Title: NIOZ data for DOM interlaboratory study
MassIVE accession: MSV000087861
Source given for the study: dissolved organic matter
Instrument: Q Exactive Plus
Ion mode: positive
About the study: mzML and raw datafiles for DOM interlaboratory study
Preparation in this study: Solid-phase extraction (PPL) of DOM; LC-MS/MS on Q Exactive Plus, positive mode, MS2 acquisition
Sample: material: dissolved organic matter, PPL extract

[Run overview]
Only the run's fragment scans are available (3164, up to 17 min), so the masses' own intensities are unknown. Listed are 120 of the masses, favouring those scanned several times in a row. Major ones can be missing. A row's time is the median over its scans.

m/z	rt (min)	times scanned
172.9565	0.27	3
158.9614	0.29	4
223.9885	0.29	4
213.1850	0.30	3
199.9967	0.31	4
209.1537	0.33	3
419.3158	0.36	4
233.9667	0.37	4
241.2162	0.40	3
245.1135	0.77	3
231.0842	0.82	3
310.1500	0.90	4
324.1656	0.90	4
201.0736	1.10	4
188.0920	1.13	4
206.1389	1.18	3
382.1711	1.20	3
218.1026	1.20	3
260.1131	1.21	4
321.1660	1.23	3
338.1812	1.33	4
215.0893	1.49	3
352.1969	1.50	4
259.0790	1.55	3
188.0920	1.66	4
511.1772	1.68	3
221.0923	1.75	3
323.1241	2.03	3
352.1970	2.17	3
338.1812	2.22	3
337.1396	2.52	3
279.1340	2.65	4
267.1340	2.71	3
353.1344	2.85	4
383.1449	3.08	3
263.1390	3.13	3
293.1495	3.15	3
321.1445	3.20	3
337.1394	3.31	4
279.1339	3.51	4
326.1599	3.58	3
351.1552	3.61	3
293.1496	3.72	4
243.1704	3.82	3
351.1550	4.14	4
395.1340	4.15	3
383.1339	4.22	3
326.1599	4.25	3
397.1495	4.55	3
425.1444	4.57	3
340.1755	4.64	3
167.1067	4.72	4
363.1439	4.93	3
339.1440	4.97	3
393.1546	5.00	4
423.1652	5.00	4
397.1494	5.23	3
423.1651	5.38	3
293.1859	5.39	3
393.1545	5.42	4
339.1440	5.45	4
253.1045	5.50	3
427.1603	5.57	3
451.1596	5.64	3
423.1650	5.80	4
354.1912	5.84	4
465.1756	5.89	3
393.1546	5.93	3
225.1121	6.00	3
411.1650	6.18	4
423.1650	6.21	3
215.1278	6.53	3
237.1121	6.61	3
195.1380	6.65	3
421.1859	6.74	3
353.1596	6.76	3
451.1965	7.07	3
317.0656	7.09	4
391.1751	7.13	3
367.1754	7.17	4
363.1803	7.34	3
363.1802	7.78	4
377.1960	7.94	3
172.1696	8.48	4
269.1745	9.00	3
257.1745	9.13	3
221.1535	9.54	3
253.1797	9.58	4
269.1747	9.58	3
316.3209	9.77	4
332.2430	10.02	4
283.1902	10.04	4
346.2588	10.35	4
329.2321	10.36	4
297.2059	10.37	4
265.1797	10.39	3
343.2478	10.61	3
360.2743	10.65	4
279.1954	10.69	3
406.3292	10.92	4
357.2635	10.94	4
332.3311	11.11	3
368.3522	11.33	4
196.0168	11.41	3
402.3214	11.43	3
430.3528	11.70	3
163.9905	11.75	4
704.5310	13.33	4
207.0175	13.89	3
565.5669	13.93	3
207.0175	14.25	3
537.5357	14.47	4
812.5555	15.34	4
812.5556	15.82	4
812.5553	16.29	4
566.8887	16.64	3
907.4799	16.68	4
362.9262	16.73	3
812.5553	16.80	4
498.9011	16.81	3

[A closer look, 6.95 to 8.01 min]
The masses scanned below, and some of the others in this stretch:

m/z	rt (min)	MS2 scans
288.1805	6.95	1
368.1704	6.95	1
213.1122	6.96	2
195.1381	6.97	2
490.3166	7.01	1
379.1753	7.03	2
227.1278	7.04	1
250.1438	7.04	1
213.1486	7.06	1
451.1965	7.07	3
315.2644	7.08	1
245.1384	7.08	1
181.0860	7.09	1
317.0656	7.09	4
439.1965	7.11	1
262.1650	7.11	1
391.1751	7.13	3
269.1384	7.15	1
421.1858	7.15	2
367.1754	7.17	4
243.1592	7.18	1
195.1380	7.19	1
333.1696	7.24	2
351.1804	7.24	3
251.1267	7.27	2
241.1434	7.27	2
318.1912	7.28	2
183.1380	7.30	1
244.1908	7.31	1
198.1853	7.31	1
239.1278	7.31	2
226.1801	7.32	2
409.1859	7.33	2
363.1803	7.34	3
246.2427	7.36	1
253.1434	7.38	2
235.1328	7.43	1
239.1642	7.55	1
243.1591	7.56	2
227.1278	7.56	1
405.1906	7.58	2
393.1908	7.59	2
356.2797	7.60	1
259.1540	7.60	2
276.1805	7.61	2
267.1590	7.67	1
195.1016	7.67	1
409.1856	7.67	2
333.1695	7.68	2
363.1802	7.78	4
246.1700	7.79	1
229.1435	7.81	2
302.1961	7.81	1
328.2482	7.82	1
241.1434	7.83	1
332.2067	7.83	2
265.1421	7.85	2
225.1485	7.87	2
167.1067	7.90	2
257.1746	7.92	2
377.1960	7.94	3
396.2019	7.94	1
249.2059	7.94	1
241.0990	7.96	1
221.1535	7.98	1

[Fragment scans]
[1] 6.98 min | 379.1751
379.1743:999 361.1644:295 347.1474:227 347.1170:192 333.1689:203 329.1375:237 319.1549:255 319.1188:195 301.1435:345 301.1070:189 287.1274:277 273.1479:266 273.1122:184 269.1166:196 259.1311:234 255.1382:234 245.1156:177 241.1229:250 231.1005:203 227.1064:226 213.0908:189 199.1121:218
Likely formula C20H26O7 ([M+H]+, ion C20H27O7+). Confidence 0.94.
Assigned peaks:
- 379.1743 = precursor
- 319.1549 = C18H23O5+ loss of C2H4O2
- 319.1188 = C17H19O6+ loss of C3H8O
- 301.1435 = C18H21O4+ loss of C2H6O3
- 301.1070 = C17H17O5+
- 273.1122 = C16H17O4+
- 255.1382 = C17H19O2+
- 241.1229 = C16H17O2+
- 227.1064 = C15H15O2+
- 213.0908 = C14H13O2+
- 199.1121 = C14H15O+

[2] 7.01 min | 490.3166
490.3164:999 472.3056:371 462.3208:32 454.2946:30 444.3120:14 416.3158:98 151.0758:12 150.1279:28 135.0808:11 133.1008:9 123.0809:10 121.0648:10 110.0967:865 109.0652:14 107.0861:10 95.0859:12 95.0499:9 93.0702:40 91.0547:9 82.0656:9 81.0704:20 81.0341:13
Ion formula C28H44NO6+; adduct and structure open. Confidence 1.00.
Assigned peaks:
- 490.3164 = precursor
- 110.0967 = C7H12N+
- 93.0702 = C7H9+
Possible structures for C28H43NO6 [M+H]+ (probability):
- Borrelidin, CC1CC(C)CC(C)C(O)C(C#N)=CC=CCC(C2CCCC2C(=O)O)OC(=O)CC(O)C(C)C1 14%
- something else 86%

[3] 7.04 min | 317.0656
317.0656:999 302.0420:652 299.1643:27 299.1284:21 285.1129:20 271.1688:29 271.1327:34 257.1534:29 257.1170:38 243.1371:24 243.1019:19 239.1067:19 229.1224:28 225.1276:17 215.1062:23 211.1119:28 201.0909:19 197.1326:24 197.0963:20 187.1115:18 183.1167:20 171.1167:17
Ion formula C16H13O7+; adduct and structure open. Confidence 0.94.
Assigned peaks:
- 317.0656 = precursor
- 302.0420 = C15H10O7+•

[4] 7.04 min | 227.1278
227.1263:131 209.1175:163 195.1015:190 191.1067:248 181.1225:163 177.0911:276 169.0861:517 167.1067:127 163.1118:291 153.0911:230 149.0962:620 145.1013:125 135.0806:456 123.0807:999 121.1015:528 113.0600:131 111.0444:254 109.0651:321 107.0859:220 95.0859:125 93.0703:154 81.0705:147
Likely formula C12H18O4 ([M+H]+, ion C12H19O4+). Confidence 0.83.
Assigned peaks:
- 227.1263 = precursor
- 209.1175 = C12H17O3+ loss of H2O
- 195.1015 = C11H15O3+ loss of CH4O
- 191.1067 = C12H15O2+ loss of 2 H2O
- 181.1225 = C11H17O2+ loss of CH2O2
- 177.0911 = C11H13O2+
- 169.0861 = C9H13O3+ loss of C3H6O
- 167.1067 = C10H15O2+ loss of C2H4O2
- 163.1118 = C11H15O+ loss of CH2O2 + H2O
- 153.0911 = C9H13O2+ loss of C3H6O2
- 149.0962 = C10H13O+ loss of C2H6O3
- 145.1013 = C11H13+
- 135.0806 = C9H11O+ loss of C3H8O3
- 123.0807 = C8H11O+
- 121.1015 = C9H13+
- 113.0600 = C6H9O2+
- 111.0444 = C6H7O2+
- 109.0651 = C7H9O+
- 107.0859 = C8H11+
- 95.0859 = C7H11+
- 93.0703 = C7H9+
- 81.0705 = C6H9+

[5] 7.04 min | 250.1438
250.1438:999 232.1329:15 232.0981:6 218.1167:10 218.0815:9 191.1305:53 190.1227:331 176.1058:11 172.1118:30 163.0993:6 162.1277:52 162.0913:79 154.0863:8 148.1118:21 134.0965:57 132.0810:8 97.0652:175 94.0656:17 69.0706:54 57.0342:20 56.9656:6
Ion formula C14H20NO3+; adduct and structure open. Confidence 1.00.
Assigned peaks:
- 250.1438 = precursor
- 232.1329 = C14H18NO2+ loss of H2O
- 191.1305 = C12H17NO+•
- 190.1227 = C12H16NO+ loss of C2H4O2
- 172.1118 = C12H14N+ loss of C2H6O3
- 162.1277 = C11H16N+ loss of C3H4O3
- 162.0913 = C10H12NO+ loss of C4H8O2
- 148.1118 = C10H14N+
- 134.0965 = C9H12N+
- 97.0652 = C6H9O+
- 94.0656 = C6H8N+
- 69.0706 = C5H9+
- 57.0342 = C3H5O+

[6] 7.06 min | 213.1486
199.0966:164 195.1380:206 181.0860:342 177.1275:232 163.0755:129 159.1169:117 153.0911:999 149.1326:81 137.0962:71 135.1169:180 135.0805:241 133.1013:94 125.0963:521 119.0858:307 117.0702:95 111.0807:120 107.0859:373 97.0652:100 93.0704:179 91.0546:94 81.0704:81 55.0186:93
Likely formula C12H20O3 ([M+H]+, ion C12H21O3+). Confidence 0.81.
Assigned peaks:
- 195.1380 = C12H19O2+ loss of H2O
- 177.1275 = C12H17O+ loss of 2 H2O
- 159.1169 = C12H15+ loss of 3 H2O
- 153.0911 = C9H13O2+ loss of C3H8O
- 149.1326 = C11H17+ loss of CH2O2 + H2O
- 137.0962 = C9H13O+ loss of C3H8O2
- 135.1169 = C10H15+ loss of C2H6O3
- 135.0805 = C9H11O+
- 133.1013 = C10H13+
- 125.0963 = C8H13O+ loss of C4H8O2
- 119.0858 = C9H11+
- 117.0702 = C9H9+
- 111.0807 = C7H11O+
- 107.0859 = C8H11+
- 97.0652 = C6H9O+
- 93.0704 = C7H9+
- 91.0546 = C7H7+
- 81.0704 = C6H9+
- 55.0186 = C3H3O+

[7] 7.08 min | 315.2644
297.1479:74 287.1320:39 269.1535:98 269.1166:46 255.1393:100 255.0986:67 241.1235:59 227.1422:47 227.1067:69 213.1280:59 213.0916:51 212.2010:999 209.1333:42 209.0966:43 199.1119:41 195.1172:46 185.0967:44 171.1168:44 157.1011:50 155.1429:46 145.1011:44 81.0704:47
Likely formula C17H34N2O3 ([M+H]+, ion C17H35N2O3+). Confidence 0.90.
Assigned peaks:
- 212.2010 = C13H26NO+
- 171.1168 = C13H15+
- 157.1011 = C12H13+
- 155.1429 = C10H19O+
- 145.1011 = C11H13+
- 81.0704 = C6H9+
Possible structures (probability):
- 2-[3-(decanoylamino)propyl-dimethylazaniumyl]acetate, CCCCCCCCCC(=O)NCCC[N+](C)(C)CC(=O)[O-] as [M+H]+ 29%
- carboxymethyl-[3-(decanoylamino)propyl]-dimethylazanium, CCCCCCCCCC(=O)NCCC[N+](C)(C)CC(=O)O as [M]+ 14%
- something else 57%

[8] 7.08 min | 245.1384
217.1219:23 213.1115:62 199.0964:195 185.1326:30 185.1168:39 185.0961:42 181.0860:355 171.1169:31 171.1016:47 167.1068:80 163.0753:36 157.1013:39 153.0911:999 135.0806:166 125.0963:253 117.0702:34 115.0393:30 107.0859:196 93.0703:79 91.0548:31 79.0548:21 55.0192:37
[M+H]+ of C12H20O5; a weak lead is dimethyl 4-oxodecanedioate, COC(=O)CCCCCC(=O)CCC(=O)OC or something close to it. Confidence 0.52.
Assigned peaks:
- 199.0964 = C10H15O4+ loss of C2H6O
- 181.0860 = C10H13O3+
- 171.1016 = C9H15O3+ loss of C3H6O2
- 167.1068 = C10H15O2+ loss of C2H6O3
- 153.0911 = C9H13O2+ loss of C3H8O3
- 135.0806 = C9H11O+
- 125.0963 = C8H13O+
- 107.0859 = C8H11+
- 93.0703 = C7H9+
Possible structures for C12H20O5 [M+H]+ (probability):
- dimethyl 4-oxodecanedioate, COC(=O)CCCCCC(=O)CCC(=O)OC 38%
- dimethyl 5-oxodecanedioate, COC(=O)CCCCC(=O)CCCC(=O)OC 4%
- dimethyl 2-(3-oxobutyl)hexanedioate, COC(=O)CCCC(CCC(C)=O)C(=O)OC 3%
- something else 55%

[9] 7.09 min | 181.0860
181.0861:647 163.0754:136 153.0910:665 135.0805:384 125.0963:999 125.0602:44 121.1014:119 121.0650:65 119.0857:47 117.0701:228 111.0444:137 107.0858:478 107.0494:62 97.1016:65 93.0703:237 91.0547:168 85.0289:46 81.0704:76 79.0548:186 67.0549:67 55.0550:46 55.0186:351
Ion formula C10H13O3+; adduct and structure open. Confidence 1.00.
Assigned peaks:
- 181.0861 = precursor
- 163.0754 = C10H11O2+ loss of H2O
- 153.0910 = C9H13O2+ loss of CO
- 135.0805 = C9H11O+ loss of CH2O2
- 125.0963 = C8H13O+ loss of C2O2
- 125.0602 = C7H9O2+ loss of C3H4O
- 121.0650 = C8H9O+ loss of C2H4O2
- 119.0857 = C9H11+ loss of CH2O3
- 117.0701 = C9H9+ loss of CH2O2 + H2O
- 111.0444 = C6H7O2+ loss of C4H6O
- 107.0858 = C8H11+ loss of C2H2O3
- 107.0494 = C7H7O+ loss of C3H6O2
- 97.1016 = C7H13+ loss of C3O3
- 93.0703 = C7H9+ loss of C3H4O3
- 91.0547 = C7H7+ loss of C3H6O3
- 85.0289 = C4H5O2+ loss of C6H8O
- 81.0704 = C6H9+
- 79.0548 = C6H7+
- 67.0549 = C5H7+
- 55.0550 = C4H7+
- 55.0186 = C3H3O+

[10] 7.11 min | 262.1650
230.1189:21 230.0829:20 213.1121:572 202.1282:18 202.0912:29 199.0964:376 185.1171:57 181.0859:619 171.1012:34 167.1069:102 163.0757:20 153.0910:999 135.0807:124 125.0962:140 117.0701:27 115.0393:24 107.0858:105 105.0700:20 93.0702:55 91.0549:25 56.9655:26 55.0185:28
Appears at about the same time as scan 8, and together they fit one molecule, C12H20O5, as [M+H]+ there and [M+NH4]+ here. That would make the ion C12H24NO5+.
Assigned peaks:
- 213.1121 = C11H17O4+
- 199.0964 = C10H15O4+
- 185.1171 = C10H17O3+ loss of C2H7NO2
- 181.0859 = C10H13O3+
- 167.1069 = C10H15O2+
- 153.0910 = C9H13O2+
- 135.0807 = C9H11O+
- 125.0962 = C8H13O+
- 107.0858 = C8H11+
- 93.0702 = C7H9+
Possible structures for C12H20O5 [M+NH4]+ (probability):
- dimethyl 4-oxodecanedioate, COC(=O)CCCCCC(=O)CCC(=O)OC 42%
- dimethyl 5-oxodecanedioate, COC(=O)CCCCC(=O)CCCC(=O)OC 4%
- something else 54%

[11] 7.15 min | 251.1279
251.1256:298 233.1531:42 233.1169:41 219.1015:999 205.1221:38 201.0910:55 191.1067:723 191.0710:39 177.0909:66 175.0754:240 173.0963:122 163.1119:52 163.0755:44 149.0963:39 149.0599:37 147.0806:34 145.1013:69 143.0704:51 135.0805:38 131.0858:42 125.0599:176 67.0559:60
Ion formula C14H19O4+; adduct and structure open. Confidence 1.00.
Assigned peaks:
- 251.1256 = precursor
- 219.1015 = C13H15O3+ loss of CH4O
- 201.0910 = C13H13O2+
- 191.1067 = C12H15O2+ loss of C2H4O2
- 177.0909 = C11H13O2+ loss of C3H6O2
- 175.0754 = C11H11O2+ loss of C3H8O2
- 173.0963 = C12H13O+ loss of C2H6O3
- 163.1119 = C11H15O+ loss of C3H4O3
- 163.0755 = C10H11O2+ loss of C4H8O2
- 145.1013 = C11H13+
- 143.0704 = C7H11O3+
- 131.0858 = C10H11+
- 125.0599 = C7H9O2+

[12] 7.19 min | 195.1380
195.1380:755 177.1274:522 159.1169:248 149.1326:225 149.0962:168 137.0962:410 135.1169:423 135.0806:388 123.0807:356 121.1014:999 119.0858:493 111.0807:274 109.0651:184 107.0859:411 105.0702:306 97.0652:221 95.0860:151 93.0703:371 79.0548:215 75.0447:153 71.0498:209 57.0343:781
Ion formula C12H19O2+; adduct and structure open. Confidence 1.00.
Assigned peaks:
- 195.1380 = precursor
- 177.1274 = C12H17O+ loss of H2O
- 159.1169 = C12H15+ loss of 2 H2O
- 149.1326 = C11H17+ loss of CH2O2
- 149.0962 = C10H13O+ loss of C2H6O
- 137.0962 = C9H13O+ loss of C3H6O
- 135.1169 = C10H15+ loss of C2H4O2
- 135.0806 = C9H11O+ loss of C3H8O
- 123.0807 = C8H11O+ loss of C4H8O
- 121.1014 = C9H13+ loss of C3H6O2
- 119.0858 = C9H11+ loss of C3H8O2
- 111.0807 = C7H11O+ loss of C5H8O
- 109.0651 = C7H9O+ loss of C5H10O
- 107.0859 = C8H11+ loss of C4H8O2
- 105.0702 = C8H9+ loss of C4H10O2
- 97.0652 = C6H9O+ loss of C6H10O
- 95.0860 = C7H11+
- 93.0703 = C7H9+
- 79.0548 = C6H7+
- 75.0447 = C3H7O2+
- 71.0498 = C4H7O+
- 57.0343 = C3H5O+

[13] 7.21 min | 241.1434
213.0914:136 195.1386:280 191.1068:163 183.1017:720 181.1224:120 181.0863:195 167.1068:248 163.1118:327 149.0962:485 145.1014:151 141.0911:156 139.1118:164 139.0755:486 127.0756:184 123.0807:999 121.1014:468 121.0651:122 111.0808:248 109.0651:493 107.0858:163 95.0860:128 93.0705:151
Ion formula C13H21O4+; adduct and structure open. Confidence 1.00.
Assigned peaks:
- 195.1386 = C12H19O2+ loss of CH2O2
- 191.1068 = C12H15O2+
- 183.1017 = C10H15O3+ loss of C3H6O
- 181.1224 = C11H17O2+ loss of C2H4O2
- 181.0863 = C10H13O3+ loss of C3H8O
- 167.1068 = C10H15O2+ loss of C3H6O2
- 163.1118 = C11H15O+ loss of C2H6O3
- 149.0962 = C10H13O+ loss of C3H8O3
- 145.1014 = C11H13+
- 141.0911 = C8H13O2+
- 139.1118 = C9H15O+
- 139.0755 = C8H11O2+
- 127.0756 = C7H11O2+
- 123.0807 = C8H11O+
- 121.1014 = C9H13+
- 121.0651 = C8H9O+
- 111.0808 = C7H11O+
- 109.0651 = C7H9O+
- 107.0858 = C8H11+
- 95.0860 = C7H11+
- 93.0705 = C7H9+

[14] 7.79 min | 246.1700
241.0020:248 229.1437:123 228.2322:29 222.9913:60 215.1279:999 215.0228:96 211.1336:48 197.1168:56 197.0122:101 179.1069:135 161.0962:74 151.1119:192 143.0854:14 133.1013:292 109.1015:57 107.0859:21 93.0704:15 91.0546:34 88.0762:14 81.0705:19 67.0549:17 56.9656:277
Likely formula C12H20O4 ([M+NH4]+, ion C12H24NO4+). Confidence 0.95.
Assigned peaks:
- 229.1437 = C12H21O4+ loss of NH3
- 215.1279 = C11H19O4+ loss of CH5N
- 211.1336 = C12H19O3+ loss of H2O + NH3
- 179.1069 = C11H15O2+
- 161.0962 = C11H13O+
- 151.1119 = C10H15O+
- 133.1013 = C10H13+
- 109.1015 = C8H13+
Possible structures for C12H20O4 [M+NH4]+ (probability):
- COC(=O)CCCCCCC1CCC(=O)O1 (in silico) 6%
- something else 94%

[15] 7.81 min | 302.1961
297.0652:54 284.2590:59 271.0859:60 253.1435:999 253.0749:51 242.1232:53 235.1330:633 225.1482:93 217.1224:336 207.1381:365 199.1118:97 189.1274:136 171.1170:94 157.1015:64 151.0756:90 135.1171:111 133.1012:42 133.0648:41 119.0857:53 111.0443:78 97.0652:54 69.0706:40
Likely formula C15H24O5 ([M+NH4]+, ion C15H28NO5+). Confidence 0.99.
Assigned peaks:
- 253.1435 = C14H21O4+
- 235.1330 = C14H19O3+
- 225.1482 = C13H21O3+ loss of C2H7NO2
- 217.1224 = C14H17O2+
- 207.1381 = C13H19O2+
- 199.1118 = C14H15O+
- 189.1274 = C13H17O+
- 171.1170 = C13H15+
- 157.1015 = C12H13+
- 151.0756 = C9H11O2+
- 135.1171 = C10H15+
- 133.1012 = C10H13+
- 133.0648 = C9H9O+
- 119.0857 = C9H11+
- 111.0443 = C6H7O2+
- 97.0652 = C6H9O+

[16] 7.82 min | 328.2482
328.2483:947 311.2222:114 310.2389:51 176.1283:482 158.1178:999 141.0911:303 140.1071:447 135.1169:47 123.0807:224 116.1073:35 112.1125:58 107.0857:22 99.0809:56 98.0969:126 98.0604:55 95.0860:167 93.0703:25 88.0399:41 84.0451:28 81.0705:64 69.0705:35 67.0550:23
C18H33NO4, [M+H]+: O=C1CCCCCCCC(C)OC(=O)CC(O)C(CC(C)C)N1 or an isomer (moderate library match).
Assigned peaks:
- 328.2483 = precursor
- 310.2389 = C18H32NO3+ loss of H2O
- 176.1283 = C8H18NO3+
- 158.1178 = C8H16NO2+
- 140.1071 = C8H14NO+
- 135.1169 = C10H15+
- 123.0807 = C8H11O+
- 116.1073 = C6H14NO+
- 112.1125 = C7H14N+
- 107.0857 = C8H11+

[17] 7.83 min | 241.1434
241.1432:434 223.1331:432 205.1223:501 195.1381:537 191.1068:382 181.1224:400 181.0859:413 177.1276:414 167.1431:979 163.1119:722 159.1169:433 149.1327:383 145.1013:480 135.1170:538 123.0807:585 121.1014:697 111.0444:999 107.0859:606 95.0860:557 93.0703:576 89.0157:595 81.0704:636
Likely formula C13H20O4 ([M+H]+, ion C13H21O4+). Confidence 0.82.
Assigned peaks:
- 241.1432 = precursor
- 223.1331 = C13H19O3+ loss of H2O
- 205.1223 = C13H17O2+ loss of 2 H2O
- 195.1381 = C12H19O2+ loss of CH2O2
- 191.1068 = C12H15O2+
- 181.1224 = C11H17O2+ loss of C2H4O2
- 181.0859 = C10H13O3+ loss of C3H8O
- 177.1276 = C12H17O+ loss of CH2O2 + H2O
- 167.1431 = C11H19O+ loss of C2H2O3
- 163.1119 = C11H15O+ loss of C2H6O3
- 159.1169 = C12H15+
- 149.1327 = C11H17+ loss of C2H4O4
- 145.1013 = C11H13+
- 135.1170 = C10H15+
- 123.0807 = C8H11O+
- 121.1014 = C9H13+
- 111.0444 = C6H7O2+
- 107.0859 = C8H11+
- 95.0860 = C7H11+
- 93.0703 = C7H9+
- 81.0704 = C6H9+

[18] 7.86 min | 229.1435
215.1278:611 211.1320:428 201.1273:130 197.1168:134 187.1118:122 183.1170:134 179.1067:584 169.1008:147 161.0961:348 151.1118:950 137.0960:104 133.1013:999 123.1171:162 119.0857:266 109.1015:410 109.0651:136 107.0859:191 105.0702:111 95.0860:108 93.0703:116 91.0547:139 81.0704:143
Likely formula C12H20O4 ([M+H]+, ion C12H21O4+). Confidence 0.93.
Assigned peaks:
- 215.1278 = C11H19O4+ loss of CH2
- 197.1168 = C11H17O3+ loss of CH4O
- 179.1067 = C11H15O2+
- 161.0961 = C11H13O+
- 151.1118 = C10H15O+ loss of C2H6O3
- 137.0960 = C9H13O+ loss of C3H8O3
- 133.1013 = C10H13+
- 123.1171 = C9H15+
- 119.0857 = C9H11+
- 109.1015 = C8H13+
- 109.0651 = C7H9O+
- 107.0859 = C8H11+
- 105.0702 = C8H9+
- 95.0860 = C7H11+
- 93.0703 = C7H9+
- 91.0547 = C7H7+
- 81.0704 = C6H9+

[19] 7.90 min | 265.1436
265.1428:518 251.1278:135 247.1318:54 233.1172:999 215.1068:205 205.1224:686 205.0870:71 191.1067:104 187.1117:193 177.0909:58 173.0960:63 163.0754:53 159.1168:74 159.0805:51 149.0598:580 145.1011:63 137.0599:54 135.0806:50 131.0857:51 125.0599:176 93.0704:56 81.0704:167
Ion formula C15H21O4+; adduct and structure open. Confidence 1.00.
Assigned peaks:
- 265.1428 = precursor
- 251.1278 = C14H19O4+ loss of CH2
- 233.1172 = C14H17O3+ loss of CH4O
- 215.1068 = C14H15O2+
- 205.1224 = C13H17O2+ loss of C2H4O2
- 205.0870 = C12H13O3+ loss of C3H8O
- 191.1067 = C12H15O2+ loss of C3H6O2
- 187.1117 = C13H15O+ loss of C2H6O3
- 177.0909 = C11H13O2+ loss of C4H8O2
- 173.0960 = C12H13O+ loss of C3H8O3
- 163.0754 = C10H11O2+
- 159.1168 = C12H15+
- 159.0805 = C11H11O+
- 149.0598 = C9H9O2+
- 145.1011 = C11H13+
- 137.0599 = C8H9O2+
- 135.0806 = C9H11O+
- 131.0857 = C10H11+
- 125.0599 = C7H9O2+
- 93.0704 = C7H9+
- 81.0704 = C6H9+

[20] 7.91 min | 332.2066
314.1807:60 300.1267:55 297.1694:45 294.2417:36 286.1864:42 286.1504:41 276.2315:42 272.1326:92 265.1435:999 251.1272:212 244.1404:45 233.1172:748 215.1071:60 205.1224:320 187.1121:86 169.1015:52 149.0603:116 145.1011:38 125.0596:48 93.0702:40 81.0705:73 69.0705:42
Likely formula C16H26O6 ([M+NH4]+, ion C16H30NO6+). Confidence 0.97.
Assigned peaks:
- 265.1435 = C15H21O4+
- 233.1172 = C14H17O3+
- 215.1071 = C14H15O2+
- 205.1224 = C13H17O2+
- 187.1121 = C13H15O+
- 169.1015 = C13H13+
- 149.0603 = C9H9O2+
- 125.0596 = C7H9O2+
- 93.0702 = C7H9+
- 81.0705 = C6H9+
- 69.0705 = C5H9+

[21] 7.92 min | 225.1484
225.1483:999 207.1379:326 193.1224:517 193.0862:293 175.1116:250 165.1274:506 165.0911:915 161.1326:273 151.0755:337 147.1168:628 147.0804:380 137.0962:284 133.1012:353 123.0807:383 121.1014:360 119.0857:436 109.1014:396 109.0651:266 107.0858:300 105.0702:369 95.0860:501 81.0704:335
Ion formula C13H21O3+; adduct and structure open. Confidence 1.00.
Assigned peaks:
- 225.1483 = precursor
- 207.1379 = C13H19O2+ loss of H2O
- 193.1224 = C12H17O2+ loss of CH4O
- 175.1116 = C12H15O+
- 165.1274 = C11H17O+ loss of C2H4O2
- 165.0911 = C10H13O2+ loss of C3H8O
- 161.1326 = C12H17+ loss of CH2O2 + H2O
- 151.0755 = C9H11O2+ loss of C4H10O
- 147.1168 = C11H15+ loss of C2H6O3
- 147.0804 = C10H11O+
- 137.0962 = C9H13O+ loss of C4H8O2
- 133.1012 = C10H13+ loss of C3H8O3
- 123.0807 = C8H11O+
- 121.1014 = C9H13+
- 119.0857 = C9H11+
- 109.1014 = C8H13+
- 109.0651 = C7H9O+
- 107.0858 = C8H11+
- 105.0702 = C8H9+
- 95.0860 = C7H11+
- 81.0704 = C6H9+

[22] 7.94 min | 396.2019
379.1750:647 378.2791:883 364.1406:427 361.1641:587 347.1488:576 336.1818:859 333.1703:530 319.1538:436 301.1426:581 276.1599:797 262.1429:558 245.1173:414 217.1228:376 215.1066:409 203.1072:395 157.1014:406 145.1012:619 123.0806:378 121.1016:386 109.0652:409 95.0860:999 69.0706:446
Ion formula C20H30NO7+; adduct and structure open. Confidence 0.99.
Assigned peaks:
- 336.1818 = C18H26NO5+ loss of C2H4O2
- 333.1703 = C19H25O5+ loss of CH5NO2
- 276.1599 = C16H22NO3+
- 245.1173 = C15H17O3+
- 217.1228 = C14H17O2+
- 215.1066 = C14H15O2+
- 203.1072 = C13H15O2+
- 157.1014 = C12H13+
- 145.1012 = C11H13+
- 123.0806 = C8H11O+
- 121.1016 = C9H13+
- 109.0652 = C7H9O+
- 95.0860 = C7H11+
- 69.0706 = C5H9+

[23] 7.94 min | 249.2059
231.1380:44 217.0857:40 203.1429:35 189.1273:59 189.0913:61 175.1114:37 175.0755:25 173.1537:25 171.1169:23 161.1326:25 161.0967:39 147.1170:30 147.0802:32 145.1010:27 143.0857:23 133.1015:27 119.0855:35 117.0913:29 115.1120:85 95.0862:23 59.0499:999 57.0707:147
Likely formula C13H28O4 ([M+H]+, ion C13H29O4+). Confidence 0.96.
Assigned peaks:
- 115.1120 = C7H15O+
- 59.0499 = C3H7O+
- 57.0707 = C4H9+

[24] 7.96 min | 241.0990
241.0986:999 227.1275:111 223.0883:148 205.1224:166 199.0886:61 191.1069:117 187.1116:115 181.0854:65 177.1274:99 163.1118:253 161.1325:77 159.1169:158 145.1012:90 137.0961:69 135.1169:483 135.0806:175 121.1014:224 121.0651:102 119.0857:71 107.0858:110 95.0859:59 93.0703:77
Ion formula C13H18ClO2+; adduct and structure open. Confidence 0.99.
Assigned peaks:
- 241.0986 = precursor
- 223.0883 = C13H16ClO+ loss of H2O
- 205.1224 = C13H17O2+ loss of HCl
- 199.0886 = C11H16ClO+ loss of C2H2O
- 191.1069 = C12H15O2+ loss of CH3Cl
- 187.1116 = C13H15O+
- 177.1274 = C12H17O+ loss of CHClO
- 163.1118 = C11H15O+ loss of C2H3ClO
- 161.1325 = C12H17+ loss of CHClO2
- 159.1169 = C12H15+ loss of CH3ClO2
- 145.1012 = C11H13+ loss of C2H5ClO2
- 137.0961 = C9H13O+
- 135.1169 = C10H15+
- 135.0806 = C9H11O+
- 121.1014 = C9H13+
- 121.0651 = C8H9O+
- 119.0857 = C9H11+
- 107.0858 = C8H11+
- 95.0859 = C7H11+
- 93.0703 = C7H9+

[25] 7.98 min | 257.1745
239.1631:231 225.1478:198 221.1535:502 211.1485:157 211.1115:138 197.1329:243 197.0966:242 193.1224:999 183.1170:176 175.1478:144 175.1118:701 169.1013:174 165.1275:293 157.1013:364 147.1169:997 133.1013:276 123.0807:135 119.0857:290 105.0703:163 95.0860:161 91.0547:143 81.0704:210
Ion formula C14H25O4+; adduct and structure open. Confidence 0.99.
Assigned peaks:
- 221.1535 = C14H21O2+ loss of 2 H2O
- 193.1224 = C12H17O2+
- 175.1478 = C13H19+
- 175.1118 = C12H15O+
- 169.1013 = C13H13+
- 165.1275 = C11H17O+ loss of C3H8O3
- 157.1013 = C12H13+
- 147.1169 = C11H15+
- 133.1013 = C10H13+
- 123.0807 = C8H11O+
- 119.0857 = C9H11+
- 105.0703 = C8H9+
- 95.0860 = C7H11+
- 91.0547 = C7H7+
- 81.0704 = C6H9+

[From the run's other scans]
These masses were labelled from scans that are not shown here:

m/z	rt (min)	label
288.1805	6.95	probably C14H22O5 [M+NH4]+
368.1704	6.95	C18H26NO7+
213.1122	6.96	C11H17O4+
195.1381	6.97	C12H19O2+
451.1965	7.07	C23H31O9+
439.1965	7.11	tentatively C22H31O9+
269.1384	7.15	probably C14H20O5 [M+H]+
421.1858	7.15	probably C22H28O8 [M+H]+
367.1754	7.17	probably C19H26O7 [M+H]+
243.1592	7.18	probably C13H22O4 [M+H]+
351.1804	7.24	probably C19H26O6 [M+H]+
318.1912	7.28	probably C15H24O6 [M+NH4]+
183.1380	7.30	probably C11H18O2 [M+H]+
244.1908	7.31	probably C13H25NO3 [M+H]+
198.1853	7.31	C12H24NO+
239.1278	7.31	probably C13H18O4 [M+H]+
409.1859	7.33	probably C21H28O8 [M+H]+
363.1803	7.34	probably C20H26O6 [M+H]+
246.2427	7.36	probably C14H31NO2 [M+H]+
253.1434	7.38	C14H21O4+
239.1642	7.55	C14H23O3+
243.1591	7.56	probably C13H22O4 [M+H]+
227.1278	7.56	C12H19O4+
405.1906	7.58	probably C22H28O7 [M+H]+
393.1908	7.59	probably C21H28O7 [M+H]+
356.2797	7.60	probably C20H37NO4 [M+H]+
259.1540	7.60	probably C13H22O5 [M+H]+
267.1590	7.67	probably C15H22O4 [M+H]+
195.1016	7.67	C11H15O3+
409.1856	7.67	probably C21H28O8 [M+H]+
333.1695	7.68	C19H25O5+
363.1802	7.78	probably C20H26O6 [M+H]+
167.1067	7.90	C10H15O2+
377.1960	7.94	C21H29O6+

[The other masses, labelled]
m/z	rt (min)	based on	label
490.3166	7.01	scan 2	C28H44NO6+
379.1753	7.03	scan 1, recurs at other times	probably C20H26O7 [M+H]+ (perhaps background, or a peak's tail)
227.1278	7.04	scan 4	probably C12H18O4 [M+H]+
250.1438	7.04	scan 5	C14H20NO3+
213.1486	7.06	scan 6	probably C12H20O3 [M+H]+
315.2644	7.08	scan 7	probably C17H34N2O3 [M+H]+
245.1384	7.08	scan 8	tentatively dimethyl 4-oxodecanedioate or an isomer, C12H20O5 [M+H]+
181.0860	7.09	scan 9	C10H13O3+
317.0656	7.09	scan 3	C16H13O7+
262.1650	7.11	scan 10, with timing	probably [M+NH4]+ of the molecule that gives 245.1384 (tentatively dimethyl 4-oxodecanedioate or an isomer)
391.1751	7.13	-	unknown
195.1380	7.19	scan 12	C12H19O2+
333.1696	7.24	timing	probably [M+H-H2O]+ of the molecule that gives 351.1804 (C19H26O6)
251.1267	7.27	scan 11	C14H19O4+
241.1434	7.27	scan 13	C13H21O4+
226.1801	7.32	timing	probably [M+H-H2O]+ of the molecule that gives 244.1908 (C13H25NO3)
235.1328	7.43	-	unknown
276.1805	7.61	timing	probably [M+NH4]+ of the molecule that gives 259.1540 (C13H22O5)
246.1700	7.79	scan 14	probably C12H20O4 [M+NH4]+
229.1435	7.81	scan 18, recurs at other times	probably C12H20O4 [M+H]+ (perhaps background, or a peak's tail)
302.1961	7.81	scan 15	probably C15H24O5 [M+NH4]+
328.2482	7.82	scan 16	tentatively CC(C)CC1NC(=O)CCCCCCCC(C)OC(=O)CC1O or an isomer, C18H33NO4 [M+H]+
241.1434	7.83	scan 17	probably C13H20O4 [M+H]+
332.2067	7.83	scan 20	probably C16H26O6 [M+NH4]+
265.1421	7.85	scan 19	C15H21O4+
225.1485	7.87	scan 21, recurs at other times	C13H21O3+ (perhaps background, or a peak's tail)
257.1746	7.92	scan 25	C14H25O4+
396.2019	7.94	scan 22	C20H30NO7+
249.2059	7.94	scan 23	probably C13H28O4 [M+H]+
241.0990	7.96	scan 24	C13H18ClO2+
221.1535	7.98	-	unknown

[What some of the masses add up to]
- At 7.08 min, 2 masses probably come from one molecule, tentatively dimethyl 4-oxodecanedioate or an isomer (C12H20O5): 245.1384 [M+H]+ and 262.1650 [M+NH4]+.
- At 7.24 min, 2 masses probably come from one molecule, C19H26O6: 351.1804 [M+H]+ and 333.1696 [M+H-H2O]+.
- At 7.31 min, 2 masses probably come from one molecule, C13H25NO3: 244.1908 [M+H]+ and 226.1801 [M+H-H2O]+.
- At 7.60 min, 2 masses probably come from one molecule, C13H22O5: 259.1540 [M+H]+ and 276.1805 [M+NH4]+.